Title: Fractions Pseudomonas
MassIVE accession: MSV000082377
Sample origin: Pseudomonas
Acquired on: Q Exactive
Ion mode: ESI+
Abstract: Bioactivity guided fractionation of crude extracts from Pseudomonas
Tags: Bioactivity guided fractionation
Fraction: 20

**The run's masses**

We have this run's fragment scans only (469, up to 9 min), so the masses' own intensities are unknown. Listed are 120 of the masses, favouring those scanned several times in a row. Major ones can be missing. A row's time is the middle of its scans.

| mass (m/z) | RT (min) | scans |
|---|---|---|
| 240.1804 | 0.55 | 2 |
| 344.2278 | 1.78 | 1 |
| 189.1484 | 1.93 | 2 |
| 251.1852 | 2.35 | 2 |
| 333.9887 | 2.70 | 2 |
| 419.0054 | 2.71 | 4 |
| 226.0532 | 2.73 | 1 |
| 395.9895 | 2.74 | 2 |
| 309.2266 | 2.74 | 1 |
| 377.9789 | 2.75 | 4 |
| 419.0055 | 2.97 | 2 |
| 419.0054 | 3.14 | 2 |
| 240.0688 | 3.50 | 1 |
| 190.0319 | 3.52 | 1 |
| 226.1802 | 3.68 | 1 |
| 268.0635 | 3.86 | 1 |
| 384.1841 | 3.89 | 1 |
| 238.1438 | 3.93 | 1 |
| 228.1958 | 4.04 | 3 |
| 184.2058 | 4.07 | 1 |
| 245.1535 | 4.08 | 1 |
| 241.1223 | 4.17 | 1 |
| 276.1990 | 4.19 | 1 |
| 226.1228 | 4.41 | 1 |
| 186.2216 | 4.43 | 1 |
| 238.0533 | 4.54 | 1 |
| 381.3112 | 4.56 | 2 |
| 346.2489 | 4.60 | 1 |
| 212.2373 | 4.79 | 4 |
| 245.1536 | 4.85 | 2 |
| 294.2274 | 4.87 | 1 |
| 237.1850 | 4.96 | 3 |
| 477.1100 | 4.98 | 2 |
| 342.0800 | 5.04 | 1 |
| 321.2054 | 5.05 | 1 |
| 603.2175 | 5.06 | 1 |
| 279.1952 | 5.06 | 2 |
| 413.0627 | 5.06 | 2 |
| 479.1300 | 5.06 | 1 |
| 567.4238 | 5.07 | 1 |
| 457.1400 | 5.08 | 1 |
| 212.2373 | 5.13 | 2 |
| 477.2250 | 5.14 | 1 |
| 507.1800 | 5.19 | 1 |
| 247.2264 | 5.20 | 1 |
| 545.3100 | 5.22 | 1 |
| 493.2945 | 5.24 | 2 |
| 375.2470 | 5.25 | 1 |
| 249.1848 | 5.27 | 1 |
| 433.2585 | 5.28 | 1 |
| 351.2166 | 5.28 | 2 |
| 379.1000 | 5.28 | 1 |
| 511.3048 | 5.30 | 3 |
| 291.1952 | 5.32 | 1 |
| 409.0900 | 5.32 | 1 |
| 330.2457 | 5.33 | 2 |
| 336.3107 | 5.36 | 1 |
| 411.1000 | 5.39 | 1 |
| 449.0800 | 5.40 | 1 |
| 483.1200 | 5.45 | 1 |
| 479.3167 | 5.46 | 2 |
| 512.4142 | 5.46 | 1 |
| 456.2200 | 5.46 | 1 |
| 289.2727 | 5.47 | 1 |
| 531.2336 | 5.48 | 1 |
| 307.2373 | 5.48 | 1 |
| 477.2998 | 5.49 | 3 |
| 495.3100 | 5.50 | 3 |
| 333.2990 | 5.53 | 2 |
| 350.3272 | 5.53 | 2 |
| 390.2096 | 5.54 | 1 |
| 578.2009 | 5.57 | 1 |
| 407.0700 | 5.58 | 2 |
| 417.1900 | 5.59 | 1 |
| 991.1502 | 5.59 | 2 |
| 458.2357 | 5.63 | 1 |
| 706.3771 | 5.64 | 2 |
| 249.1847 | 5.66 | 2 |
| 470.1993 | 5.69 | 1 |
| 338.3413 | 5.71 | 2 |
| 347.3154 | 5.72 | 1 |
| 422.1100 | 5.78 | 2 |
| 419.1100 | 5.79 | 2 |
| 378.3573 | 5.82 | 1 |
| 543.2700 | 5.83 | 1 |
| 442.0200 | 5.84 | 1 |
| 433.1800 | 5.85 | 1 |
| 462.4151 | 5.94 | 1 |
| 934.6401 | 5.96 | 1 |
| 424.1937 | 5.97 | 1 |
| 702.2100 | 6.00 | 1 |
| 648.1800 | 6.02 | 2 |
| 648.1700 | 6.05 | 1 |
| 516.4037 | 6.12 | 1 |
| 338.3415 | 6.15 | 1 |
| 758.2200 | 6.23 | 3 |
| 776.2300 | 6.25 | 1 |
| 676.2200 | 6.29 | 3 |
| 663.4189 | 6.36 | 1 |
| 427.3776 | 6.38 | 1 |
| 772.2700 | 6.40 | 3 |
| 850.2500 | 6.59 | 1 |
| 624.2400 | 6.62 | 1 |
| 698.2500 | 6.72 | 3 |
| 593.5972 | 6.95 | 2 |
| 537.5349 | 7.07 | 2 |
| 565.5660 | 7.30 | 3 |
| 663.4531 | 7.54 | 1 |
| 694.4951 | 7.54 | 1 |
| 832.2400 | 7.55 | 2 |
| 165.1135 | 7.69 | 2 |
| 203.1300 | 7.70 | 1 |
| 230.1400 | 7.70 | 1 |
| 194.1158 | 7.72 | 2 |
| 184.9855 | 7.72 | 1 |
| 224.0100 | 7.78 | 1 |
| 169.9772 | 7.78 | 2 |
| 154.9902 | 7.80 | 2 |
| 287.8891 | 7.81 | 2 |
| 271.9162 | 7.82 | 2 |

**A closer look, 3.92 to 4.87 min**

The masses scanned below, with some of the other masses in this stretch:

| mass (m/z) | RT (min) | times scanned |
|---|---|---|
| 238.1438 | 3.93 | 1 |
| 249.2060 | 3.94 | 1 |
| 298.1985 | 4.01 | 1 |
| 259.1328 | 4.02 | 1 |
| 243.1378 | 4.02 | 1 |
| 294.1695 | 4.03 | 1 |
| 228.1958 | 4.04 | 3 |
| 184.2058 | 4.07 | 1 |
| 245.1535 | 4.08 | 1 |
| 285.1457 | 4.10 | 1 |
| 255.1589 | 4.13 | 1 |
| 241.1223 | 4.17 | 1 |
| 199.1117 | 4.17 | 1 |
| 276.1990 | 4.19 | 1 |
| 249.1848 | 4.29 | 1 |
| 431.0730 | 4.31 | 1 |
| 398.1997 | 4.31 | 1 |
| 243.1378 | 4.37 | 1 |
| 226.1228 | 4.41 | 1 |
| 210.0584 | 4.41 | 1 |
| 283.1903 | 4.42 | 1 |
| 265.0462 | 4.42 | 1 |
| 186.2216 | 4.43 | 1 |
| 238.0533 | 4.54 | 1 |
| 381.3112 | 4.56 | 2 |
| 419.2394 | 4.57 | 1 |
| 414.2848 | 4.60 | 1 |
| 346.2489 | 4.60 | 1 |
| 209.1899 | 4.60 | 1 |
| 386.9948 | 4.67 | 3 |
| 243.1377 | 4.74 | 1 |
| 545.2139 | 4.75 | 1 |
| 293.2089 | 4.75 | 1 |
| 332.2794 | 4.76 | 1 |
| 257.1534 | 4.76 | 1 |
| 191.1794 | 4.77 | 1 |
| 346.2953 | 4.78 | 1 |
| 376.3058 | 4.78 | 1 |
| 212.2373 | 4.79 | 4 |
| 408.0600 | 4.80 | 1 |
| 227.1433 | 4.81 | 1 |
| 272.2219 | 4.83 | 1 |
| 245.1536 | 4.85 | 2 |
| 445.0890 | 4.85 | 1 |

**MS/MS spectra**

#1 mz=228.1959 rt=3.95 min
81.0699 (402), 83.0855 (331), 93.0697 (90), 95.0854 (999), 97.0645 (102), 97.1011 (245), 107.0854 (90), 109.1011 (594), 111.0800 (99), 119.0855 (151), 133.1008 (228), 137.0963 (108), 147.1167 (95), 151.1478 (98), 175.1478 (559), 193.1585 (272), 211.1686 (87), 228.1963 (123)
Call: Composition C13H26NO2+; not identified further.
Fragment ions: 81.0699 = C6H9+ | 83.0855 = C6H11+ | 93.0697 = C7H9+ | 95.0854 = C7H11+ | 97.0645 = C6H9O+ | 97.1011 = C7H13+ | 107.0854 = C8H11+ | 109.1011 = C8H13+ | 111.0800 = C7H11O+ | 119.0855 = C9H11+ | 133.1008 = C10H13+ | 147.1167 = C11H15+ | 151.1478 = C11H19+ (loss of C2H7NO2) | 175.1478 = C13H19+ (loss of 2 H2O + NH3) | 193.1585 = C13H21O+ (loss of H2O + NH3) | 211.1686 = C13H23O2+ (loss of NH3) | 228.1963 = C13H26NO2+ precursor

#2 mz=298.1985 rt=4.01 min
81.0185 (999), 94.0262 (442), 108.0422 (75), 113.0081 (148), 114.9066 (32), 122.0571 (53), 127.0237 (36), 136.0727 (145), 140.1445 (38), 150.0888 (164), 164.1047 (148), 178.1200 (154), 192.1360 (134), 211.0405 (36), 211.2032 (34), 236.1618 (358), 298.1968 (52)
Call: Tentative composition C14H29NNaO4+. This ion alone may not settle the call.
Fragment ions: 94.0262 = C3H5NNaO+ | 108.0422 = C4H7NNaO+ | 122.0571 = C5H9NNaO+ | 136.0727 = C6H11NNaO+ | 150.0888 = C7H13NNaO+ | 164.1047 = C8H15NNaO+ | 178.1200 = C9H17NNaO+ | 192.1360 = C10H19NNaO+ | 236.1618 = C12H23NNaO2+ (loss of C2H6O2) | 298.1968 = C14H29NNaO4+ precursor

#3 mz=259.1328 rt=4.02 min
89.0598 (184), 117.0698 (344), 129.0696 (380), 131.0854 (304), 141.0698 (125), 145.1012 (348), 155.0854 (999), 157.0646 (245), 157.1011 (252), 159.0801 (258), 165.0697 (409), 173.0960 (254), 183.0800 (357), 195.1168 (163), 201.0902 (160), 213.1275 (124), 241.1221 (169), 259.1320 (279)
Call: Composition C16H19O3+; not identified further.
Fragment ions: 117.0698 = C9H9+ | 129.0696 = C10H9+ | 131.0854 = C10H11+ | 141.0698 = C11H9+ | 145.1012 = C11H13+ | 155.0854 = C12H11+ | 157.0646 = C11H9O+ | 157.1011 = C12H13+ | 159.0801 = C11H11O+ | 165.0697 = C13H9+ | 173.0960 = C12H13O+ (loss of C4H6O2) | 183.0800 = C13H11O+ (loss of C3H8O2) | 195.1168 = C15H15+ (loss of CH2O2 + H2O) | 201.0902 = C13H13O2+ (loss of C3H6O) | 213.1275 = C15H17O+ (loss of CH2O2) | 241.1221 = C16H17O2+ (loss of H2O) | 259.1320 = C16H19O3+ precursor

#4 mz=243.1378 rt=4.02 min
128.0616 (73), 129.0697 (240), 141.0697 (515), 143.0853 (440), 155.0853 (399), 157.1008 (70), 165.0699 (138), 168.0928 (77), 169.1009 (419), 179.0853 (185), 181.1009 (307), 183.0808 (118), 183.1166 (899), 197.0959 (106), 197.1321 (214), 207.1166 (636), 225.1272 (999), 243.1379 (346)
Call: Composition C16H19O2+; not identified further.
Fragment ions: 129.0697 = C10H9+ | 141.0697 = C11H9+ | 143.0853 = C11H11+ | 155.0853 = C12H11+ (loss of C4H8O2) | 157.1008 = C12H13+ (loss of C4H6O2) | 165.0699 = C13H9+ | 169.1009 = C13H13+ (loss of C3H6O2) | 179.0853 = C14H11+ | 181.1009 = C14H13+ (loss of C2H6O2) | 183.0808 = C13H11O+ (loss of C3H8O) | 183.1166 = C14H15+ (loss of C2H4O2) | 197.0959 = C14H13O+ (loss of C2H6O) | 197.1321 = C15H17+ (loss of CH2O2) | 207.1166 = C16H15+ (loss of 2 H2O) | 225.1272 = C16H17O+ (loss of H2O) | 243.1379 = C16H19O2+ precursor
Candidates, with the chance of each: 6-[2-[(E)-3-hydroxybut-1-enyl]phenyl]hex-5-enoic acid, CC(O)C=Cc1ccccc1C=CCCCC(=O)O as [M+H-H2O]+ 0.38 | O=C1CCC2(O1)C1CCC2Cc2ccccc2C1 as [M+H]+ 0.04 | O=C(O)CCC1(O)C2CCC1Cc1ccccc1C2 as [M+H-H2O]+ 0.03 | something else 0.55

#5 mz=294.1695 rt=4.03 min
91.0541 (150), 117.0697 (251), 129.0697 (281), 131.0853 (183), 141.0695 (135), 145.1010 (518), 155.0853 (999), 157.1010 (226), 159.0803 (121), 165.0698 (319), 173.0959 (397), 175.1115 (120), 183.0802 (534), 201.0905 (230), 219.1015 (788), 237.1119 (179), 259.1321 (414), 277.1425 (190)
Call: Composition C16H24NO4+; not identified further.
Fragment ions: 91.0541 = C7H7+ | 117.0697 = C9H9+ | 129.0697 = C10H9+ | 131.0853 = C10H11+ | 141.0695 = C11H9+ | 145.1010 = C11H13+ | 155.0853 = C12H11+ | 157.1010 = C12H13+ | 159.0803 = C11H11O+ | 165.0698 = C13H9+ | 173.0959 = C12H13O+ | 175.1115 = C12H15O+ | 183.0802 = C13H11O+ | 201.0905 = C13H13O2+ | 219.1015 = C13H15O3+ (loss of C3H9NO) | 237.1119 = C13H17O4+ (loss of C3H7N) | 259.1321 = C16H19O3+ (loss of H2O + NH3) | 277.1425 = C16H21O4+ (loss of NH3)

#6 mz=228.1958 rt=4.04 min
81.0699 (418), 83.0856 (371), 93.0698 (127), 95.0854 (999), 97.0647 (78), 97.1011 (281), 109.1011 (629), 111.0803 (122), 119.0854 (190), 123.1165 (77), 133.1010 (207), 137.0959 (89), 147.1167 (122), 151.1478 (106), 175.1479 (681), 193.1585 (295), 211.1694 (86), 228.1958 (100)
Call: Composition C13H26NO2+; not identified further.
Fragment ions: 81.0699 = C6H9+ | 83.0856 = C6H11+ | 93.0698 = C7H9+ | 95.0854 = C7H11+ | 97.0647 = C6H9O+ | 97.1011 = C7H13+ | 109.1011 = C8H13+ | 111.0803 = C7H11O+ | 119.0854 = C9H11+ | 123.1165 = C9H15+ | 133.1010 = C10H13+ | 147.1167 = C11H15+ | 151.1478 = C11H19+ (loss of C2H7NO2) | 175.1479 = C13H19+ (loss of 2 H2O + NH3) | 193.1585 = C13H21O+ (loss of H2O + NH3) | 211.1694 = C13H23O2+ (loss of NH3) | 228.1958 = C13H26NO2+ precursor

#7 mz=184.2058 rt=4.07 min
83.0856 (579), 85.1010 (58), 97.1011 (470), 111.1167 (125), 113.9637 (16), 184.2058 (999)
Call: Composition C12H26N+; not identified further.
Fragment ions: 83.0856 = C6H11+ | 85.1010 = C6H13+ (loss of C6H13N) | 97.1011 = C7H13+ (loss of C5H13N) | 111.1167 = C8H15+ (loss of C4H11N) | 184.2058 = C12H26N+ precursor

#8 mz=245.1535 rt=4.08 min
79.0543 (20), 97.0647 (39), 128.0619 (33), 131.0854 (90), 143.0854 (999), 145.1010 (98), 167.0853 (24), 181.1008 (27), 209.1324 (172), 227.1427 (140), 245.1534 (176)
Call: Composition C16H21O2+; not identified further.
Fragment ions: 131.0854 = C10H11+ | 143.0854 = C11H11+ | 145.1010 = C11H13+ | 209.1324 = C16H17+ (loss of 2 H2O) | 227.1427 = C16H19O+ (loss of H2O) | 245.1534 = C16H21O2+ precursor

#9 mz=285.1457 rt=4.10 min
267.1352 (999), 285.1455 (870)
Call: Candidate ion formulas, none certain: C13H21N2O5+ 0.16; C16H22NaO3+ 0.09. Neutral losses: H2O to 267.1352.

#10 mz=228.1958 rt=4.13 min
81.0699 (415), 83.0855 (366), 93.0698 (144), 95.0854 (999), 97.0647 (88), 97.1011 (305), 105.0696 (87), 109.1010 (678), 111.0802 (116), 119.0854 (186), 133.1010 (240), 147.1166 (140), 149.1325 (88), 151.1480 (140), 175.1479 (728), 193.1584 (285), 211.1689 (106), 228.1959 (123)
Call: Composition C13H26NO2+; not identified further.
Fragment ions: 81.0699 = C6H9+ | 83.0855 = C6H11+ | 93.0698 = C7H9+ | 95.0854 = C7H11+ | 97.0647 = C6H9O+ | 97.1011 = C7H13+ | 105.0696 = C8H9+ | 109.1010 = C8H13+ | 111.0802 = C7H11O+ | 119.0854 = C9H11+ | 133.1010 = C10H13+ | 147.1166 = C11H15+ | 149.1325 = C11H17+ | 151.1480 = C11H19+ (loss of C2H7NO2) | 175.1479 = C13H19+ (loss of 2 H2O + NH3) | 193.1584 = C13H21O+ (loss of H2O + NH3) | 211.1689 = C13H23O2+ (loss of NH3) | 228.1959 = C13H26NO2+ precursor

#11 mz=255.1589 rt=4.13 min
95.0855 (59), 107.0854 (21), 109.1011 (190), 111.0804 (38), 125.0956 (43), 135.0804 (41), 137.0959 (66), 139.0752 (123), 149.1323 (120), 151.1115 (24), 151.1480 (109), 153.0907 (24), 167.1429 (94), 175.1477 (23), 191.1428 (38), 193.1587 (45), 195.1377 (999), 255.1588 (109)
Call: Composition C14H23O4+; not identified further.
Fragment ions: 95.0855 = C7H11+ | 109.1011 = C8H13+ | 125.0956 = C8H13O+ | 135.0804 = C9H11O+ | 137.0959 = C9H13O+ | 139.0752 = C8H11O2+ | 149.1323 = C11H17+ | 151.1480 = C11H19+ | 167.1429 = C11H19O+ (loss of C3H4O3) | 193.1587 = C13H21O+ (loss of CH2O3) | 195.1377 = C12H19O2+ (loss of C2H4O2) | 255.1588 = C14H23O4+ precursor

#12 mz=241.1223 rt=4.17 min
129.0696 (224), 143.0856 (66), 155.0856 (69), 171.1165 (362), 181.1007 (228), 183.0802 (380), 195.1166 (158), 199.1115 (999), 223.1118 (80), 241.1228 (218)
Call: Composition C16H17O2+; not identified further.
Fragment ions: 129.0696 = C10H9+ | 143.0856 = C11H11+ (loss of C5H6O2) | 155.0856 = C12H11+ (loss of C4H6O2) | 171.1165 = C13H15+ (loss of C3H2O2) | 181.1007 = C14H13+ (loss of C2H4O2) | 183.0802 = C13H11O+ (loss of C3H6O) | 195.1166 = C15H15+ (loss of CH2O2) | 199.1115 = C14H15O+ (loss of C2H2O) | 223.1118 = C16H15O+ (loss of H2O) | 241.1228 = C16H17O2+ precursor

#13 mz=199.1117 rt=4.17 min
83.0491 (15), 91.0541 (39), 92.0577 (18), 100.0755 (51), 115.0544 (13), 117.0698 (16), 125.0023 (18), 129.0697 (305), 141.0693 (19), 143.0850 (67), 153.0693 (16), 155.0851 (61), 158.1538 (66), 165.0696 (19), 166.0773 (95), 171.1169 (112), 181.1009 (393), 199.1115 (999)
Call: Composition C14H15O+; not identified further.
Fragment ions: 91.0541 = C7H7+ | 117.0698 = C9H9+ (loss of C5H6O) | 129.0697 = C10H9+ (loss of C4H6O) | 141.0693 = C11H9+ (loss of C3H6O) | 143.0850 = C11H11+ (loss of C3H4O) | 153.0693 = C12H9+ (loss of C2H6O) | 155.0851 = C12H11+ (loss of C2H4O) | 165.0696 = C13H9+ | 166.0773 = C13H10+• | 171.1169 = C13H15+ (loss of CO) | 181.1009 = C14H13+ (loss of H2O) | 199.1115 = C14H15O+ precursor

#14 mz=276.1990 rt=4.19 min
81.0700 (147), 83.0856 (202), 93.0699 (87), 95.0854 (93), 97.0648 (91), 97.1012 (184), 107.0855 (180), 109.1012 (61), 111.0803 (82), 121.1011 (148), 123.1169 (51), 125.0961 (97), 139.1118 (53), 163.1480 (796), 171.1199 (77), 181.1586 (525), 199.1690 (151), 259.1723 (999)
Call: Candidate ion formulas, none certain: C14H30NO2S+ 0.89. Top candidate: [M+H]+ of C14H29NO2S. If C14H30NO2S+: fragments: 259.1723 C14H27O2S+, 199.1690 C12H23O2+, 181.1586 C12H21O+, 171.1199 C10H19S+, 163.1480 C12H19+, 139.1118 C9H15O+, 125.0961 C8H13O+, 123.1169 C9H15+, 121.1011 C9H13+, 111.0803 C7H11O+, 109.1012 C8H13+, 107.0855 C8H11+, 97.1012 C7H13+, 97.0648 C6H9O+, 95.0854 C7H11+, 93.0699 C7H9+, 83.0856 C6H11+, 81.0700 C6H9+. Neutral losses: NH3 to 259.1723.

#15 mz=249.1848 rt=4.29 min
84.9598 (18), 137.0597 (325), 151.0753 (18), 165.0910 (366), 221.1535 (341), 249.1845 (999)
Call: Ion C16H25O2+, likely [M+H]+ of C16H24O2; structure open.
Fragment ions: 137.0597 = C8H9O2+ | 151.0753 = C9H11O2+ (loss of C7H14) | 165.0910 = C10H13O2+ (loss of C6H12) | 221.1535 = C14H21O2+ (loss of C2H4) | 249.1845 = C16H25O2+ precursor
Candidates for C16H24O2 [M+H]+, with the chance of each: 2-hexyl-6-methoxy-4-prop-2-enylphenol, C=CCc1cc(CCCCCC)c(O)c(OC)c1 0.23 | 3-hexyl-2-methoxy-4-prop-2-enylphenol, C=CCc1ccc(O)c(OC)c1CCCCCC 0.04 | something else 0.73

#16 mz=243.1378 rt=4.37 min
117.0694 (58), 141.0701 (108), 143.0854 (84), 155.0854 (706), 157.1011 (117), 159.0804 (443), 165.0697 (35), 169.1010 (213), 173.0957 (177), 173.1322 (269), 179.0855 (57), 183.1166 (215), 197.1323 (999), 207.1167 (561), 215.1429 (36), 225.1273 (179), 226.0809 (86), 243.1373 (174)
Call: Composition C16H19O2+; not identified further.
Fragment ions: 117.0694 = C9H9+ | 141.0701 = C11H9+ | 143.0854 = C11H11+ | 155.0854 = C12H11+ (loss of C4H8O2) | 157.1011 = C12H13+ (loss of C4H6O2) | 159.0804 = C11H11O+ (loss of C5H8O) | 169.1010 = C13H13+ (loss of C3H6O2) | 173.0957 = C12H13O+ (loss of C4H6O) | 173.1322 = C13H17+ (loss of C3H2O2) | 179.0855 = C14H11+ | 183.1166 = C14H15+ (loss of C2H4O2) | 197.1323 = C15H17+ (loss of CH2O2) | 207.1167 = C16H15+ (loss of 2 H2O) | 225.1273 = C16H17O+ (loss of H2O) | 243.1373 = C16H19O2+ precursor
Candidates, with the chance of each: 6-[2-[(E)-3-hydroxybut-1-enyl]phenyl]hex-5-enoic acid, CC(O)C=Cc1ccccc1C=CCCCC(=O)O as [M+H-H2O]+ 0.38 | O=C1CCC2(O1)C1CCC2Cc2ccccc2C1 as [M+H]+ 0.04 | O=C(O)CCC1(O)C2CCC1Cc1ccccc1C2 as [M+H-H2O]+ 0.03 | something else 0.55

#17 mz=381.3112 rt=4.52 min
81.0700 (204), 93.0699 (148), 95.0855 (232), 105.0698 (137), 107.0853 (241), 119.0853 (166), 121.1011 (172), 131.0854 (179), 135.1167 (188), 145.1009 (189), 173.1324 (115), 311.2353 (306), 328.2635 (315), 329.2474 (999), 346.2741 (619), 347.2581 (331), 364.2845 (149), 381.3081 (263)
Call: Candidate ion formulas, none certain: C22H41N2O3+ 0.91. Top candidate: [M+H]+ of C22H40N2O3. If C22H41N2O3+: assigned ions: 364.2845 C22H38NO3+, 346.2741 C22H36NO2+, 328.2635 C22H34NO+, 173.1324 C13H17+, 145.1009 C11H13+, 135.1167 C10H15+, 131.0854 C10H11+, 121.1011 C9H13+, 119.0853 C9H11+, 107.0853 C8H11+, 105.0698 C8H9+, 95.0855 C7H11+, 93.0699 C7H9+, 81.0700 C6H9+. Neutral losses: NH3 to 364.2845, H2O + NH3 to 346.2741.

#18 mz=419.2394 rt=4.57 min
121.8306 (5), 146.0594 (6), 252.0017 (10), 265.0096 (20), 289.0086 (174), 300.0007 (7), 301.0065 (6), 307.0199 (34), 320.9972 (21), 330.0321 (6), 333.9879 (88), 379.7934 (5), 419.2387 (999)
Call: Composition C22H36NaO6+; not identified further. This ion alone may not settle the call.

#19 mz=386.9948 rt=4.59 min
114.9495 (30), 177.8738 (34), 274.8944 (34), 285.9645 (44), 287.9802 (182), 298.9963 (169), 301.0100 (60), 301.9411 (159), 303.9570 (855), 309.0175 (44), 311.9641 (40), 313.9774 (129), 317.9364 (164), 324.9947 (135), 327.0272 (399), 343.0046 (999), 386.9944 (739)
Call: Candidate ion formulas, none certain: C13H11N2O8S2+ 0.85. Top candidate: [M+H]+ of C13H10N2O8S2. If C13H11N2O8S2+: fragments: 343.0046 C12H11N2O6S2+, 327.0272 C12H11N2O7S+, 324.9947 C12H9N2O5S2+, 313.9774 C11H8NO6S2+, 309.0175 C12H9N2O6S+, 303.9570 C9H6NO7S2+, 298.9963 C10H7N2O7S+, 287.9802 C9H6NO8S+. Neutral losses: CO2 to 343.0046.

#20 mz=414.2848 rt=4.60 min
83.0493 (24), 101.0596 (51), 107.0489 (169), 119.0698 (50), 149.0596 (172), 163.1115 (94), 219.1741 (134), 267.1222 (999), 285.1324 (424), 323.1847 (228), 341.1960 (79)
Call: Composition C22H40NO6+; not identified further. Much of the strong signal is not assigned to this ion.

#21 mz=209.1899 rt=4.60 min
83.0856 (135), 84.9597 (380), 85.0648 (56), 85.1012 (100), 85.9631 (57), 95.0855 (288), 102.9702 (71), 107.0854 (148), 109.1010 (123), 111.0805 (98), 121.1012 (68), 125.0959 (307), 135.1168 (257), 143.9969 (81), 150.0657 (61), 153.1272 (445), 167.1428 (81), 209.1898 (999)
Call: Composition C14H25O+; not identified further.
Fragment ions: 83.0856 = C6H11+ | 85.0648 = C5H9O+ | 85.1012 = C6H13+ | 95.0855 = C7H11+ | 107.0854 = C8H11+ | 109.1010 = C8H13+ | 111.0805 = C7H11O+ (loss of C7H14) | 121.1012 = C9H13+ (loss of C5H12O) | 125.0959 = C8H13O+ (loss of C6H12) | 135.1168 = C10H15+ (loss of C4H10O) | 153.1272 = C10H17O+ (loss of C4H8) | 167.1428 = C11H19O+ (loss of C3H6) | 209.1898 = C14H25O+ precursor

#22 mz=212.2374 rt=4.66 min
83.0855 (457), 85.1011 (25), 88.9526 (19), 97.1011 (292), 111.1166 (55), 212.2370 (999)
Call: Composition C14H30N+; not identified further.
Fragment ions: 83.0855 = C6H11+ | 85.1011 = C6H13+ | 97.1011 = C7H13+ | 111.1166 = C8H15+ | 212.2370 = C14H30N+ precursor

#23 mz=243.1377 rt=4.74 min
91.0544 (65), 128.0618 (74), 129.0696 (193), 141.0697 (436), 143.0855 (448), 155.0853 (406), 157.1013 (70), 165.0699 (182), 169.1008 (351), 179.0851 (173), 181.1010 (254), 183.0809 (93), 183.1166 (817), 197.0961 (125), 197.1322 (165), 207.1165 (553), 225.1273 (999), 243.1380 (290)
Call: Composition C16H19O2+; not identified further.
Fragment ions: 91.0544 = C7H7+ | 129.0696 = C10H9+ | 141.0697 = C11H9+ | 143.0855 = C11H11+ | 155.0853 = C12H11+ (loss of C4H8O2) | 157.1013 = C12H13+ (loss of C4H6O2) | 165.0699 = C13H9+ | 169.1008 = C13H13+ (loss of C3H6O2) | 179.0851 = C14H11+ | 181.1010 = C14H13+ (loss of C2H6O2) | 183.0809 = C13H11O+ (loss of C3H8O) | 183.1166 = C14H15+ (loss of C2H4O2) | 197.0961 = C14H13O+ (loss of C2H6O) | 197.1322 = C15H17+ (loss of CH2O2) | 207.1165 = C16H15+ (loss of 2 H2O) | 225.1273 = C16H17O+ (loss of H2O) | 243.1380 = C16H19O2+ precursor
Candidates, with the chance of each: 6-[2-[(E)-3-hydroxybut-1-enyl]phenyl]hex-5-enoic acid, CC(O)C=Cc1ccccc1C=CCCCC(=O)O as [M+H-H2O]+ 0.38 | O=C1CCC2(O1)C1CCC2Cc2ccccc2C1 as [M+H]+ 0.04 | O=C(O)CCC1(O)C2CCC1Cc1ccccc1C2 as [M+H-H2O]+ 0.03 | something else 0.55

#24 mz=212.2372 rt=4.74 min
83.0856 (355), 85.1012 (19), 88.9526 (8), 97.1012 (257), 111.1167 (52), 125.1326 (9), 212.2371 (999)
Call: Composition C14H30N+; not identified further.
Fragment ions: 83.0856 = C6H11+ | 85.1012 = C6H13+ | 97.1012 = C7H13+ | 111.1167 = C8H15+ | 212.2371 = C14H30N+ precursor

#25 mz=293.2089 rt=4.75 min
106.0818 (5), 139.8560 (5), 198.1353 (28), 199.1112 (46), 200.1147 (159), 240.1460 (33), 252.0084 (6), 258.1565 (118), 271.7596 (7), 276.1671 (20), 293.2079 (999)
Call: Tentative composition C16H30NaO3+. This ion alone may not settle the call.

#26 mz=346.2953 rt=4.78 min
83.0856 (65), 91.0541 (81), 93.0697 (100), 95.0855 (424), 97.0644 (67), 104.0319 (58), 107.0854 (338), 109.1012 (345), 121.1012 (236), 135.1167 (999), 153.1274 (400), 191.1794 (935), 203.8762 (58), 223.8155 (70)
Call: Ion C19H40NO4+, likely [M+NH4]+ of C19H36O4; structure open.
Fragment ions: 83.0856 = C6H11+ | 91.0541 = C7H7+ | 93.0697 = C7H9+ | 95.0855 = C7H11+ | 97.0644 = C6H9O+ | 107.0854 = C8H11+ | 109.1012 = C8H13+ | 121.1012 = C9H13+ | 135.1167 = C10H15+ | 153.1274 = C10H17O+

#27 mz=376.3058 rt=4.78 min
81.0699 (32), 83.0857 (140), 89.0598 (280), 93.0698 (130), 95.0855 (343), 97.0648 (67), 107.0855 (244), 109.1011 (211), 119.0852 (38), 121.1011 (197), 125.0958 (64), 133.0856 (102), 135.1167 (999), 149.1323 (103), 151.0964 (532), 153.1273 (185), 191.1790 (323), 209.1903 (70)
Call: Ion C20H42NO5+, likely [M+NH4]+ of C20H38O5; structure open.
Fragment ions: 83.0857 = C6H11+ | 93.0698 = C7H9+ | 95.0855 = C7H11+ | 97.0648 = C6H9O+ | 107.0855 = C8H11+ | 109.1011 = C8H13+ | 121.1011 = C9H13+ | 125.0958 = C8H13O+ | 135.1167 = C10H15+ | 149.1323 = C11H17+ | 151.0964 = C6H15O4+ | 153.1273 = C10H17O+ | 191.1790 = C14H23+

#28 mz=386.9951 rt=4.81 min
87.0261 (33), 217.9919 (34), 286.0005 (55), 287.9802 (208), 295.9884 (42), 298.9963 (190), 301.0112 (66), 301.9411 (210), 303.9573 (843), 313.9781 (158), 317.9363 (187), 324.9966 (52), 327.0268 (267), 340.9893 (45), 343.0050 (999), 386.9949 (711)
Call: C13H11N2O8S2+ fits the precursor's mass; [M+H]+ of C13H10N2O8S2. Structure not assigned.
Fragment ions: 286.0005 = C10H8NO7S+ | 287.9802 = C9H6NO8S+ (loss of C4H5NS) | 298.9963 = C10H7N2O7S+ (loss of C3H4OS) | 301.0112 = C10H9N2O7S+ (loss of C3H2OS) | 303.9573 = C9H6NO7S2+ (loss of C4H5NO) | 313.9781 = C11H8NO6S2+ (loss of C2H3NO2) | 327.0268 = C12H11N2O7S+ (loss of COS) | 340.9893 = C12H9N2O6S2+ (loss of CH2O2) | 343.0050 = C12H11N2O6S2+ (loss of CO2) | 386.9949 = C13H11N2O8S2+ precursor

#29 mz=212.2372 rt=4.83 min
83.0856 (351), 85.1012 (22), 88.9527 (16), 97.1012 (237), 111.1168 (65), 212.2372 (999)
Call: Composition C14H30N+; not identified further.
Fragment ions: 83.0856 = C6H11+ | 85.1012 = C6H13+ | 97.1012 = C7H13+ | 111.1168 = C8H15+ | 212.2372 = C14H30N+ precursor

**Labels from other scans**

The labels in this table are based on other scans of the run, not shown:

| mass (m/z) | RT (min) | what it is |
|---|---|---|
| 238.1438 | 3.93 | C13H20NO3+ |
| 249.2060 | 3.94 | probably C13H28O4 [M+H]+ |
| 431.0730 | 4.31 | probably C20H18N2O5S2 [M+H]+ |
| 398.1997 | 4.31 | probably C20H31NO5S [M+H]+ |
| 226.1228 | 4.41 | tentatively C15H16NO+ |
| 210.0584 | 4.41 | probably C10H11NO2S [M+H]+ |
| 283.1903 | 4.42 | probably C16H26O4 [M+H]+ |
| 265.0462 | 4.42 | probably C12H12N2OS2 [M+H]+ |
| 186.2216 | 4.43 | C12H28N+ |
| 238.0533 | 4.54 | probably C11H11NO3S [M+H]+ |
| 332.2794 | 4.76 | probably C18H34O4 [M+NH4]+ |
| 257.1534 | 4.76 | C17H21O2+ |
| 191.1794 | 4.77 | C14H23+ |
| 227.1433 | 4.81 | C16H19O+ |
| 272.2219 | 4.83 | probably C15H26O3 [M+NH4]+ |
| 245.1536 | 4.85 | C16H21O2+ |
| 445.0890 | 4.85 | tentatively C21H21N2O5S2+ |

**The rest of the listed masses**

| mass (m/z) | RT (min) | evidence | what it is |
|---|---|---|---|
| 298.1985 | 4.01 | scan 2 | tentatively C14H29NNaO4+ |
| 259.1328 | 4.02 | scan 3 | C16H19O3+ |
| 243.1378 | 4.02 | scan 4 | C16H19O2+ |
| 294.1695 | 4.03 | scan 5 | C16H24NO4+ |
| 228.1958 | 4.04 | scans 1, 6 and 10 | C13H26NO2+ |
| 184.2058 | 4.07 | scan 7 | C12H26N+ |
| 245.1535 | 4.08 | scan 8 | C16H21O2+ |
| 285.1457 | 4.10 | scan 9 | not assigned |
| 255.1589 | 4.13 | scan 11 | C14H23O4+ |
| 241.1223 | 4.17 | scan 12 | C16H17O2+ |
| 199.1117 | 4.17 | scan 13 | C14H15O+ |
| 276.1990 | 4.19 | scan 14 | not assigned |
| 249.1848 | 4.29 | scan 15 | probably C16H24O2 [M+H]+ |
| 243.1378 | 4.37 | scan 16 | C16H19O2+ |
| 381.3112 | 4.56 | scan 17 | not assigned |
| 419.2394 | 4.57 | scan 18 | probably C22H36NaO6+ |
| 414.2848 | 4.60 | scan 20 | probably C22H40NO6+ (the spectrum may be mixed) |
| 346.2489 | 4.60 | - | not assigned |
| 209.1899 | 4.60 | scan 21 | C14H25O+ |
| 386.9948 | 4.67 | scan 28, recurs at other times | probably C13H10N2O8S2 [M+H]+ (perhaps background, or a peak's tail) |
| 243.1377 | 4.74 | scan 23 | C16H19O2+ |
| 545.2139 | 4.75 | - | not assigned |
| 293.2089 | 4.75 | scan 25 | tentatively C16H30NaO3+ |
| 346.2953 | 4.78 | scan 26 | probably C19H36O4 [M+NH4]+ |
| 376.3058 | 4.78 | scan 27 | probably C20H38O5 [M+NH4]+ |
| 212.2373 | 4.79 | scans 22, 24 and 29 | C14H30N+ |
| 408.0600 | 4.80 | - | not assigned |